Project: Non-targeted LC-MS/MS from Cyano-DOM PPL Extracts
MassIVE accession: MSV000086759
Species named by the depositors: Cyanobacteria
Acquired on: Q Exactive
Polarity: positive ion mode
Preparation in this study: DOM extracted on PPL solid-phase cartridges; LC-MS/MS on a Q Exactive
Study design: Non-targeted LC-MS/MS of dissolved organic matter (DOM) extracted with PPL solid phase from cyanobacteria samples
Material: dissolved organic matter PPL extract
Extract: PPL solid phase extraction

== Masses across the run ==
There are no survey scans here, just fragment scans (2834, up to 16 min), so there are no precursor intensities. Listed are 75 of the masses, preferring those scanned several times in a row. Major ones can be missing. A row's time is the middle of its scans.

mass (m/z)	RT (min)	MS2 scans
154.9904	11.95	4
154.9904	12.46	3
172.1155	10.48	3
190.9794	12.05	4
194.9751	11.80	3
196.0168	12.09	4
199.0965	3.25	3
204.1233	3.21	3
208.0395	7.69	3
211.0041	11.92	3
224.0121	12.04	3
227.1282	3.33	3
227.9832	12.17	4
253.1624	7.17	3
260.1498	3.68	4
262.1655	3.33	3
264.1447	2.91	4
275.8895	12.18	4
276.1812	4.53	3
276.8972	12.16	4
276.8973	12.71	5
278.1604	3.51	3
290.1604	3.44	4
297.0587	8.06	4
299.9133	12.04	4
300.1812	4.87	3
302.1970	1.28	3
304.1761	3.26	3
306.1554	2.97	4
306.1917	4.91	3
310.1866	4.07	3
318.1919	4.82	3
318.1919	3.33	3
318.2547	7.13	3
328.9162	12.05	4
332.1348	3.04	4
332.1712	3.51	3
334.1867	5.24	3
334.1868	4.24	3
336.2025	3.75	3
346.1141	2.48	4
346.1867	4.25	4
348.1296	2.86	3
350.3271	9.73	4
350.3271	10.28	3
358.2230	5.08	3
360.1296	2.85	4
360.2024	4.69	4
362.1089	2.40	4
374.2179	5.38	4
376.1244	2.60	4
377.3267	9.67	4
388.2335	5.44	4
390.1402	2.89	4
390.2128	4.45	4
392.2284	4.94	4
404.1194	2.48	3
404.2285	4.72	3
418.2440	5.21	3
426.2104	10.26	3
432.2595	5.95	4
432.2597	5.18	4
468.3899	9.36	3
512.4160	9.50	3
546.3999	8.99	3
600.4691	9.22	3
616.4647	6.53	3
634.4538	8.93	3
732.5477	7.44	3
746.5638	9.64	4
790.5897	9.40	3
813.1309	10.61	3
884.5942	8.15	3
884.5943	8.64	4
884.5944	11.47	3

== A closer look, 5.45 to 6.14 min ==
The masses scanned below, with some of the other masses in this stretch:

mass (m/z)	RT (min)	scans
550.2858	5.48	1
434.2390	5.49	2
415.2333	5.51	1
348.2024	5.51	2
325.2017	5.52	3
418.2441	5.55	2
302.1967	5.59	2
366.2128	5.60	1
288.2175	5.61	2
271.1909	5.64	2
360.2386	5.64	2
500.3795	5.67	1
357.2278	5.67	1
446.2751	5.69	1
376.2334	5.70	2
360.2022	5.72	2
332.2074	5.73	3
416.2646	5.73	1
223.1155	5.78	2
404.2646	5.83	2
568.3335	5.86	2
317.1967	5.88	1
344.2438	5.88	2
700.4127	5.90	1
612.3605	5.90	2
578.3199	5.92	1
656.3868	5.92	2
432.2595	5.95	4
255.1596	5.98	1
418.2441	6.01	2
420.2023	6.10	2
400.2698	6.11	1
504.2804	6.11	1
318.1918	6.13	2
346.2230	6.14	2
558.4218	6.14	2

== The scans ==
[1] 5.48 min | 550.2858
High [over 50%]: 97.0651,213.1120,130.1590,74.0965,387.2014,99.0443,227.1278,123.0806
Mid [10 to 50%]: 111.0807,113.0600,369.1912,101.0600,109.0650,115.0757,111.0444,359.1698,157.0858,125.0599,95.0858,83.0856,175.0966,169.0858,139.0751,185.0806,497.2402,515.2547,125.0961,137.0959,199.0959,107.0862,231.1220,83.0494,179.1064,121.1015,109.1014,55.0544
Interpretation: Ion formula probably C25H44NO12+. (p = 0.57).
Peak assignments: 497.2402 C25H37O10+; 387.2014 C19H31O8+; 369.1912 C19H29O7+; 359.1698 C17H27O8+; 231.1220 C11H19O5+; 227.1278 C12H19O4+; 213.1120 C11H17O4+; 199.0959 C10H15O4+; 185.0806 C9H13O4+; 179.1064 C11H15O2+; 175.0966 C8H15O4+; 169.0858 C9H13O3+; 157.0858 C8H13O3+; 139.0751 C8H11O2+; 137.0959 C9H13O+; 130.1590 C8H20N+; 125.0961 C8H13O+; 125.0599 C7H9O2+; 123.0806 C8H11O+; 121.1015 C9H13+; 115.0757 C6H11O2+; 113.0600 C6H9O2+; 111.0807 C7H11O+; 111.0444 C6H7O2+; 109.1014 C8H13+; 109.0650 C7H9O+; 107.0862 C8H11+; 101.0600 C5H9O2+; 99.0443 C5H7O2+; 97.0651 C6H9O+; 95.0858 C7H11+; 83.0856 C6H11+; 83.0494 C5H7O+; 74.0965 C4H12N+; 55.0544 C4H7+

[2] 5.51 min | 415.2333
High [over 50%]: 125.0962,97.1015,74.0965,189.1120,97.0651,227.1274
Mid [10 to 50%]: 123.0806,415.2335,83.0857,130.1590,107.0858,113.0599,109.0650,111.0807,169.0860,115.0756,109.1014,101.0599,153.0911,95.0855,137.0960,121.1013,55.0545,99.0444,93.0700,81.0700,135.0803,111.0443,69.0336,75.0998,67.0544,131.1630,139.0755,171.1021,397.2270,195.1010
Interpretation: Ion formula probably C21H35O8+. (p = 0.57).
Peak assignments: 415.2335 C21H35O8+ precursor; 227.1274 C12H19O4+; 195.1010 C11H15O3+; 189.1120 C9H17O4+; 171.1021 C9H15O3+; 169.0860 C9H13O3+; 153.0911 C9H13O2+; 139.0755 C8H11O2+; 137.0960 C9H13O+; 135.0803 C9H11O+; 125.0962 C8H13O+; 123.0806 C8H11O+; 121.1013 C9H13+; 115.0756 C6H11O2+; 113.0599 C6H9O2+; 111.0807 C7H11O+; 111.0443 C6H7O2+; 109.1014 C8H13+; 109.0650 C7H9O+; 107.0858 C8H11+; 101.0599 C5H9O2+; 99.0444 C5H7O2+; 97.1015 C7H13+; 97.0651 C6H9O+; 95.0855 C7H11+; 93.0700 C7H9+; 83.0857 C6H11+; 81.0700 C6H9+; 69.0336 C4H5O+; 67.0544 C5H7+; 55.0545 C4H7+

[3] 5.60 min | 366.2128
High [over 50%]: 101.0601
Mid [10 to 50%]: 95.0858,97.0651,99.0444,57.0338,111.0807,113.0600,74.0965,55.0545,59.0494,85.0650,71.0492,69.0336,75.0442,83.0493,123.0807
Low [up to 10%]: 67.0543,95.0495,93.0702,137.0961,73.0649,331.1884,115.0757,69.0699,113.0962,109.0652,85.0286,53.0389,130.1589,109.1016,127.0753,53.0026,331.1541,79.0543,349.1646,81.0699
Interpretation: C16H32NO8+; most likely C16H28O8 as [M+NH4]+. No structure assigned. (p = 0.92).
Peak assignments: 137.0961 C9H13O+; 127.0753 C7H11O2+; 123.0807 C8H11O+; 115.0757 C6H11O2+; 113.0962 C7H13O+; 113.0600 C6H9O2+; 111.0807 C7H11O+; 109.1016 C8H13+; 109.0652 C7H9O+; 101.0601 C5H9O2+; 99.0444 C5H7O2+; 97.0651 C6H9O+; 95.0858 C7H11+; 95.0495 C6H7O+; 93.0702 C7H9+; 85.0650 C5H9O+; 85.0286 C4H5O2+; 83.0493 C5H7O+; 75.0442 C3H7O2+; 73.0649 C4H9O+; 71.0492 C4H7O+; 69.0699 C5H9+; 69.0336 C4H5O+; 67.0543 C5H7+; 59.0494 C3H7O+; 57.0338 C3H5O+; 55.0545 C4H7+; 53.0389 C4H5+

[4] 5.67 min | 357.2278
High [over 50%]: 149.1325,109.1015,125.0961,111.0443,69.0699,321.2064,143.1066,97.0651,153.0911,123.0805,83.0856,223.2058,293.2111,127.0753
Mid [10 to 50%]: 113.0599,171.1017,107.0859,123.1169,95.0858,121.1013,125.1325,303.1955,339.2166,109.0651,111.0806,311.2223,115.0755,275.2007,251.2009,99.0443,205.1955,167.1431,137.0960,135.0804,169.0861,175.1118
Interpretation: C19H33O6+; most likely C19H32O6 as [M+H]+. No structure assigned. (p = 0.87).
Peak assignments: 339.2166 C19H31O5+; 321.2064 C19H29O4+; 311.2223 C18H31O4+; 303.1955 C19H27O3+; 293.2111 C18H29O3+; 275.2007 C18H27O2+; 251.2009 C16H27O2+; 223.2058 C15H27O+; 205.1955 C15H25+; 175.1118 C12H15O+; 171.1017 C9H15O3+; 169.0861 C9H13O3+; 167.1431 C11H19O+; 153.0911 C9H13O2+; 149.1325 C11H17+; 143.1066 C8H15O2+; 137.0960 C9H13O+; 135.0804 C9H11O+; 127.0753 C7H11O2+; 125.1325 C9H17+; 125.0961 C8H13O+; 123.1169 C9H15+; 123.0805 C8H11O+; 121.1013 C9H13+; 115.0755 C6H11O2+; 113.0599 C6H9O2+; 111.0806 C7H11O+; 111.0443 C6H7O2+; 109.1015 C8H13+; 109.0651 C7H9O+; 107.0859 C8H11+; 99.0443 C5H7O2+; 97.0651 C6H9O+; 95.0858 C7H11+; 83.0856 C6H11+; 69.0699 C5H9+

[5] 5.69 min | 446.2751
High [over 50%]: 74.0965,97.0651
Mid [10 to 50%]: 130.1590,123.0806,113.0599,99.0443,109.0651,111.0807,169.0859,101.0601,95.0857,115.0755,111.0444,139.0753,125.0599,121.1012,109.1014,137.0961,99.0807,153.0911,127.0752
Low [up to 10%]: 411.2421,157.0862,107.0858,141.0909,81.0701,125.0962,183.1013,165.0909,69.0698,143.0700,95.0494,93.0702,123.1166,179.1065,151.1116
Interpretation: The ion is C22H40NO8+. (p = 0.99).
Peak assignments: 183.1013 C10H15O3+; 179.1065 C11H15O2+; 169.0859 C9H13O3+; 165.0909 C10H13O2+; 157.0862 C8H13O3+; 153.0911 C9H13O2+; 151.1116 C10H15O+; 143.0700 C7H11O3+; 141.0909 C8H13O2+; 139.0753 C8H11O2+; 137.0961 C9H13O+; 127.0752 C7H11O2+; 125.0962 C8H13O+; 125.0599 C7H9O2+; 123.1166 C9H15+; 123.0806 C8H11O+; 121.1012 C9H13+; 115.0755 C6H11O2+; 113.0599 C6H9O2+; 111.0807 C7H11O+; 111.0444 C6H7O2+; 109.1014 C8H13+; 109.0651 C7H9O+; 107.0858 C8H11+; 101.0601 C5H9O2+; 99.0807 C6H11O+; 99.0443 C5H7O2+; 97.0651 C6H9O+; 95.0857 C7H11+; 95.0494 C6H7O+; 93.0702 C7H9+; 81.0701 C6H9+; 69.0698 C5H9+

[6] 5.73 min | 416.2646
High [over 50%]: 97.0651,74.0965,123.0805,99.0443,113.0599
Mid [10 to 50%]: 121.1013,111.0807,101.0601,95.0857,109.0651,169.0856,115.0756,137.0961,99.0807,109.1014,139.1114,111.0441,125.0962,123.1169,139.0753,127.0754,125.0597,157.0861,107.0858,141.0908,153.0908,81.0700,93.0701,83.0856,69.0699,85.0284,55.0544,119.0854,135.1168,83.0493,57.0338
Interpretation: Ion formula probably C21H38NO7+. (p = 0.82).
Peak assignments: 169.0856 C9H13O3+; 157.0861 C8H13O3+; 153.0908 C9H13O2+; 141.0908 C8H13O2+; 139.1114 C9H15O+; 139.0753 C8H11O2+; 137.0961 C9H13O+; 135.1168 C10H15+; 127.0754 C7H11O2+; 125.0962 C8H13O+; 125.0597 C7H9O2+; 123.1169 C9H15+; 123.0805 C8H11O+; 121.1013 C9H13+; 119.0854 C9H11+; 115.0756 C6H11O2+; 113.0599 C6H9O2+; 111.0807 C7H11O+; 111.0441 C6H7O2+; 109.1014 C8H13+; 109.0651 C7H9O+; 107.0858 C8H11+; 101.0601 C5H9O2+; 99.0807 C6H11O+; 99.0443 C5H7O2+; 97.0651 C6H9O+; 95.0857 C7H11+; 93.0701 C7H9+; 85.0284 C4H5O2+; 83.0856 C6H11+; 83.0493 C5H7O+; 81.0700 C6H9+; 69.0699 C5H9+; 57.0338 C3H5O+; 55.0544 C4H7+

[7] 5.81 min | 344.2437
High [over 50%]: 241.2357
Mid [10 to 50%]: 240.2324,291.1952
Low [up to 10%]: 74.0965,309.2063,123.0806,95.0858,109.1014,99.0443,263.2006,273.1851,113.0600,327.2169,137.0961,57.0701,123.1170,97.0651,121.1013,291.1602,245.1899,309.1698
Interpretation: The ion is C18H34NO5+.

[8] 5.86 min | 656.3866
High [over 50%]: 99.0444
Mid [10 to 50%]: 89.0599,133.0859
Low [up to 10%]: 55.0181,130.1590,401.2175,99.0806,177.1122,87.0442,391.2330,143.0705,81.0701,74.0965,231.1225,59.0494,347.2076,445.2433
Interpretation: C30H58NO14+; most likely C30H54O14 as [M+NH4]+. No structure assigned. (p = 0.98). Likely class: Carboxylic acids and derivatives.
Peak assignments: 391.2330 C19H35O8+; 177.1122 C8H17O4+; 143.0705 C7H11O3+; 133.0859 C6H13O3+; 99.0806 C6H11O+; 99.0444 C5H7O2+; 89.0599 C4H9O2+; 87.0442 C4H7O2+; 81.0701 C6H9+; 55.0181 C3H3O+

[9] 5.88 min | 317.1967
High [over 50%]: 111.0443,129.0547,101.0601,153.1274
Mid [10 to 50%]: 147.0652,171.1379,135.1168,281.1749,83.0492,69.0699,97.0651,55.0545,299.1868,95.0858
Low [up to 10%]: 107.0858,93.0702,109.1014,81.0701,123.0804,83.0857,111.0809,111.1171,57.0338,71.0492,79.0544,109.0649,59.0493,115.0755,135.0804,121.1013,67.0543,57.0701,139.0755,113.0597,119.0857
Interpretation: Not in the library, but it fragments like 3-hydroxydecanoyl glutamic acid (CCCCCCCC(O)CC(=O)NC(CCC(=O)O)C(=O)O) offset by -0.9952 = +CH -N. So [M+H]+ of C16H28O6. The formula is firmer than the structure.
Peak assignments: 299.1868 C16H27O5+; 281.1749 C16H25O4+; 153.1274 C10H17O+; 147.0652 C6H11O4+; 135.1168 C10H15+; 129.0547 C6H9O3+; 109.1014 C8H13+; 107.0858 C8H11+; 101.0601 C5H9O2+; 97.0651 C6H9O+; 95.0858 C7H11+; 93.0702 C7H9+; 83.0857 C6H11+; 83.0492 C5H7O+; 81.0701 C6H9+; 79.0544 C6H7+; 71.0492 C4H7O+; 69.0699 C5H9+; 57.0701 C4H9+; 55.0545 C4H7+

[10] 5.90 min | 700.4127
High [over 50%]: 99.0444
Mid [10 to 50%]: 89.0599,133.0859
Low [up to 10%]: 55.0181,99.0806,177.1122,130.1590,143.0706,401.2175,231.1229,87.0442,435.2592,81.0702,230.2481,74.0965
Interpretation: C32H62NO15+; most likely C32H58O15 as [M+NH4]+. No structure assigned. (p = 0.99).
Peak assignments: 231.1229 C11H19O5+; 177.1122 C8H17O4+; 143.0706 C7H11O3+; 133.0859 C6H13O3+; 99.0806 C6H11O+; 99.0444 C5H7O2+; 89.0599 C4H9O2+; 87.0442 C4H7O2+; 55.0181 C3H3O+

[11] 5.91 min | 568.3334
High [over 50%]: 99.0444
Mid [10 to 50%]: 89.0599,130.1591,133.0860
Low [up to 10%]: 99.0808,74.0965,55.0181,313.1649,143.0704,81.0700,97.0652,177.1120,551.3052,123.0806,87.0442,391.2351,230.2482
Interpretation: C26H50NO12+; most likely C26H46O12 as [M+NH4]+. No structure assigned. (p = 0.94).
Peak assignments: 133.0860 C6H13O3+; 99.0808 C6H11O+; 99.0444 C5H7O2+; 89.0599 C4H9O2+; 55.0181 C3H3O+

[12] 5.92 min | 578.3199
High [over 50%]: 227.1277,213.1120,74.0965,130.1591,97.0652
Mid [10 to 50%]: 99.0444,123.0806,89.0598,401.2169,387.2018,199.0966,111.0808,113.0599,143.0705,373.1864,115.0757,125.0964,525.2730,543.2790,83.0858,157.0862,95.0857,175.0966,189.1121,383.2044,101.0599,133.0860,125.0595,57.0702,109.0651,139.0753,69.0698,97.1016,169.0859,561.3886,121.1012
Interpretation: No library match. Formula candidates: C27H48NO12+, score 0.40. Small ions: 157.0862 C8H13O3+, 143.0705 C7H11O3+, 130.1591 C8H20N+, 125.0964 C8H13O+, 123.0806 C8H11O+, 121.1012 C9H13+, 115.0757 C6H11O2+, 113.0599 C6H9O2+, 111.0808 C7H11O+, 109.0651 C7H9O+, 101.0599 C5H9O2+, 99.0444 C5H7O2+, 97.1016 C7H13+, 97.0652 C6H9O+, 95.0857 C7H11+, 89.0598 C4H9O2+, 83.0858 C6H11+, 74.0965 C4H12N+, 69.0698 C5H9+, 57.0702 C4H9+. Commonly read as 89.0598 (polyethylene glycol unit), though other structures fit.

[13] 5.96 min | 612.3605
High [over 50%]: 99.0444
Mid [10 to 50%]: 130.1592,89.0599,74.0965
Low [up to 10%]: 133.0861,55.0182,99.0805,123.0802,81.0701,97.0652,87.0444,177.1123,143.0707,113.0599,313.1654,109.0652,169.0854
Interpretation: The ion is C28H54NO13+. (p = 1.00).
Peak assignments: 133.0861 C6H13O3+; 123.0802 C8H11O+; 99.0805 C6H11O+; 99.0444 C5H7O2+; 89.0599 C4H9O2+; 81.0701 C6H9+; 55.0182 C3H3O+

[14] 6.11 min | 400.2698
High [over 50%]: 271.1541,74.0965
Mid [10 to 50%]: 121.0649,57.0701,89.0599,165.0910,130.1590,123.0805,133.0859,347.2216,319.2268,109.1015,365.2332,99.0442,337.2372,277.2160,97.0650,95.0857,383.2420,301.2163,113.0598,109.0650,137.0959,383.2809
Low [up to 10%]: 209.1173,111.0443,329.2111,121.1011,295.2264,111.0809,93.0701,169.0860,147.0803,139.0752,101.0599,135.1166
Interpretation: Ion formula probably C21H38NO6+. (p = 0.85).
Peak assignments: 383.2420 C21H35O6+; 365.2332 C21H33O5+; 347.2216 C21H31O4+; 337.2372 C20H33O4+; 329.2111 C21H29O3+; 319.2268 C20H31O3+; 301.2163 C20H29O2+; 295.2264 C18H31O3+; 277.2160 C18H29O2+; 271.1541 C14H23O5+; 209.1173 C12H17O3+; 169.0860 C9H13O3+; 165.0910 C10H13O2+; 147.0803 C10H11O+; 139.0752 C8H11O2+; 137.0959 C9H13O+; 135.1166 C10H15+; 130.1590 C8H20N+; 123.0805 C8H11O+; 121.1011 C9H13+; 121.0649 C8H9O+; 113.0598 C6H9O2+; 111.0809 C7H11O+; 111.0443 C6H7O2+; 109.1015 C8H13+; 109.0650 C7H9O+; 101.0599 C5H9O2+; 99.0442 C5H7O2+; 97.0650 C6H9O+; 95.0857 C7H11+; 93.0701 C7H9+; 74.0965 C4H12N+; 57.0701 C4H9+

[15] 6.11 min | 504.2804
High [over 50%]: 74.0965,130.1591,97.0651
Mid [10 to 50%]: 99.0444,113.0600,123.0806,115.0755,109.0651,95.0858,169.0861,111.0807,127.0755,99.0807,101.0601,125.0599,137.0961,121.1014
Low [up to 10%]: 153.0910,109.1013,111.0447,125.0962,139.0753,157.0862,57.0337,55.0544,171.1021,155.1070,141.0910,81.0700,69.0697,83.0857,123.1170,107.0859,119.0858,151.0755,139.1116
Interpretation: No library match. Formula candidates: C24H42NO10+, score 0.72. If C24H42NO10+: fragment formulas: 171.1021 C9H15O3+, 169.0861 C9H13O3+, 157.0862 C8H13O3+, 155.1070 C9H15O2+, 153.0910 C9H13O2+, 151.0755 C9H11O2+, 141.0910 C8H13O2+, 139.1116 C9H15O+, 139.0753 C8H11O2+, 137.0961 C9H13O+, 127.0755 C7H11O2+, 125.0962 C8H13O+, 125.0599 C7H9O2+, 123.1170 C9H15+, 123.0806 C8H11O+, 121.1014 C9H13+, 119.0858 C9H11+, 115.0755 C6H11O2+, 113.0600 C6H9O2+, 111.0807 C7H11O+, 111.0447 C6H7O2+, 109.1013 C8H13+, 109.0651 C7H9O+, 107.0859 C8H11+, 101.0601 C5H9O2+, 99.0807 C6H11O+, 99.0444 C5H7O2+, 97.0651 C6H9O+, 95.0858 C7H11+, 83.0857 C6H11+, 81.0700 C6H9+, 69.0697 C5H9+, 57.0337 C3H5O+, 55.0544 C4H7+.

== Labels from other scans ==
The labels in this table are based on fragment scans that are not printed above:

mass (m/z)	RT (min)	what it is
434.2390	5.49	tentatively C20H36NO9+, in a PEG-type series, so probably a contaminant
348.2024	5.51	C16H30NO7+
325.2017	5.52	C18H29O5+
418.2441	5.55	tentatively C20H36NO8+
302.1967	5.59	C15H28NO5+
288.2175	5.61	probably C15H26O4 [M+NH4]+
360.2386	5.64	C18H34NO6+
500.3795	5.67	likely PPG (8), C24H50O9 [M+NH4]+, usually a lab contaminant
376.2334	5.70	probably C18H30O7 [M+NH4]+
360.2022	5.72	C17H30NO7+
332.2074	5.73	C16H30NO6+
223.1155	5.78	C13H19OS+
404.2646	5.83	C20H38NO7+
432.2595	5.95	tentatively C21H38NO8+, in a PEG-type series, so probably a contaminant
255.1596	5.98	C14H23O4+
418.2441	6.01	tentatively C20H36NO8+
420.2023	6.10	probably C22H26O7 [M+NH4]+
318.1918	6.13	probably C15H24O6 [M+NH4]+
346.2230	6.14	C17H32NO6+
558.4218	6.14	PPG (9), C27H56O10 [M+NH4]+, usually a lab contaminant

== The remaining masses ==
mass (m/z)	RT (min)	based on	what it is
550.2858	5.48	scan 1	tentatively C25H44NO12+
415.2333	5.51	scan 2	tentatively C21H35O8+
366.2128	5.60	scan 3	probably C16H28O8 [M+NH4]+
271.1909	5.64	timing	probably [M+H]+ of the molecule that gives 288.2175 (C15H26O4)
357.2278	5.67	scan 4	probably C19H32O6 [M+H]+
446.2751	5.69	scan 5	C22H40NO8+
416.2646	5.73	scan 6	tentatively C21H38NO7+
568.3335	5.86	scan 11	probably C26H46O12 [M+NH4]+
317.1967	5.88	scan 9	probably C16H28O6 [M+H]+
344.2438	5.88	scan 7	probably C18H34NO5+
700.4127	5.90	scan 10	probably C32H58O15 [M+NH4]+
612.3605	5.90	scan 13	C28H54NO13+
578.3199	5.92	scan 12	no label
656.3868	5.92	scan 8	probably C30H54O14 [M+NH4]+
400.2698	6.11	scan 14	tentatively C21H38NO6+
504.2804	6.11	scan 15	no label

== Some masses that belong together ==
- At 5.61 min, 2 masses probably come from one molecule, C15H26O4: 288.2175 [M+NH4]+ and 271.1909 [M+H]+.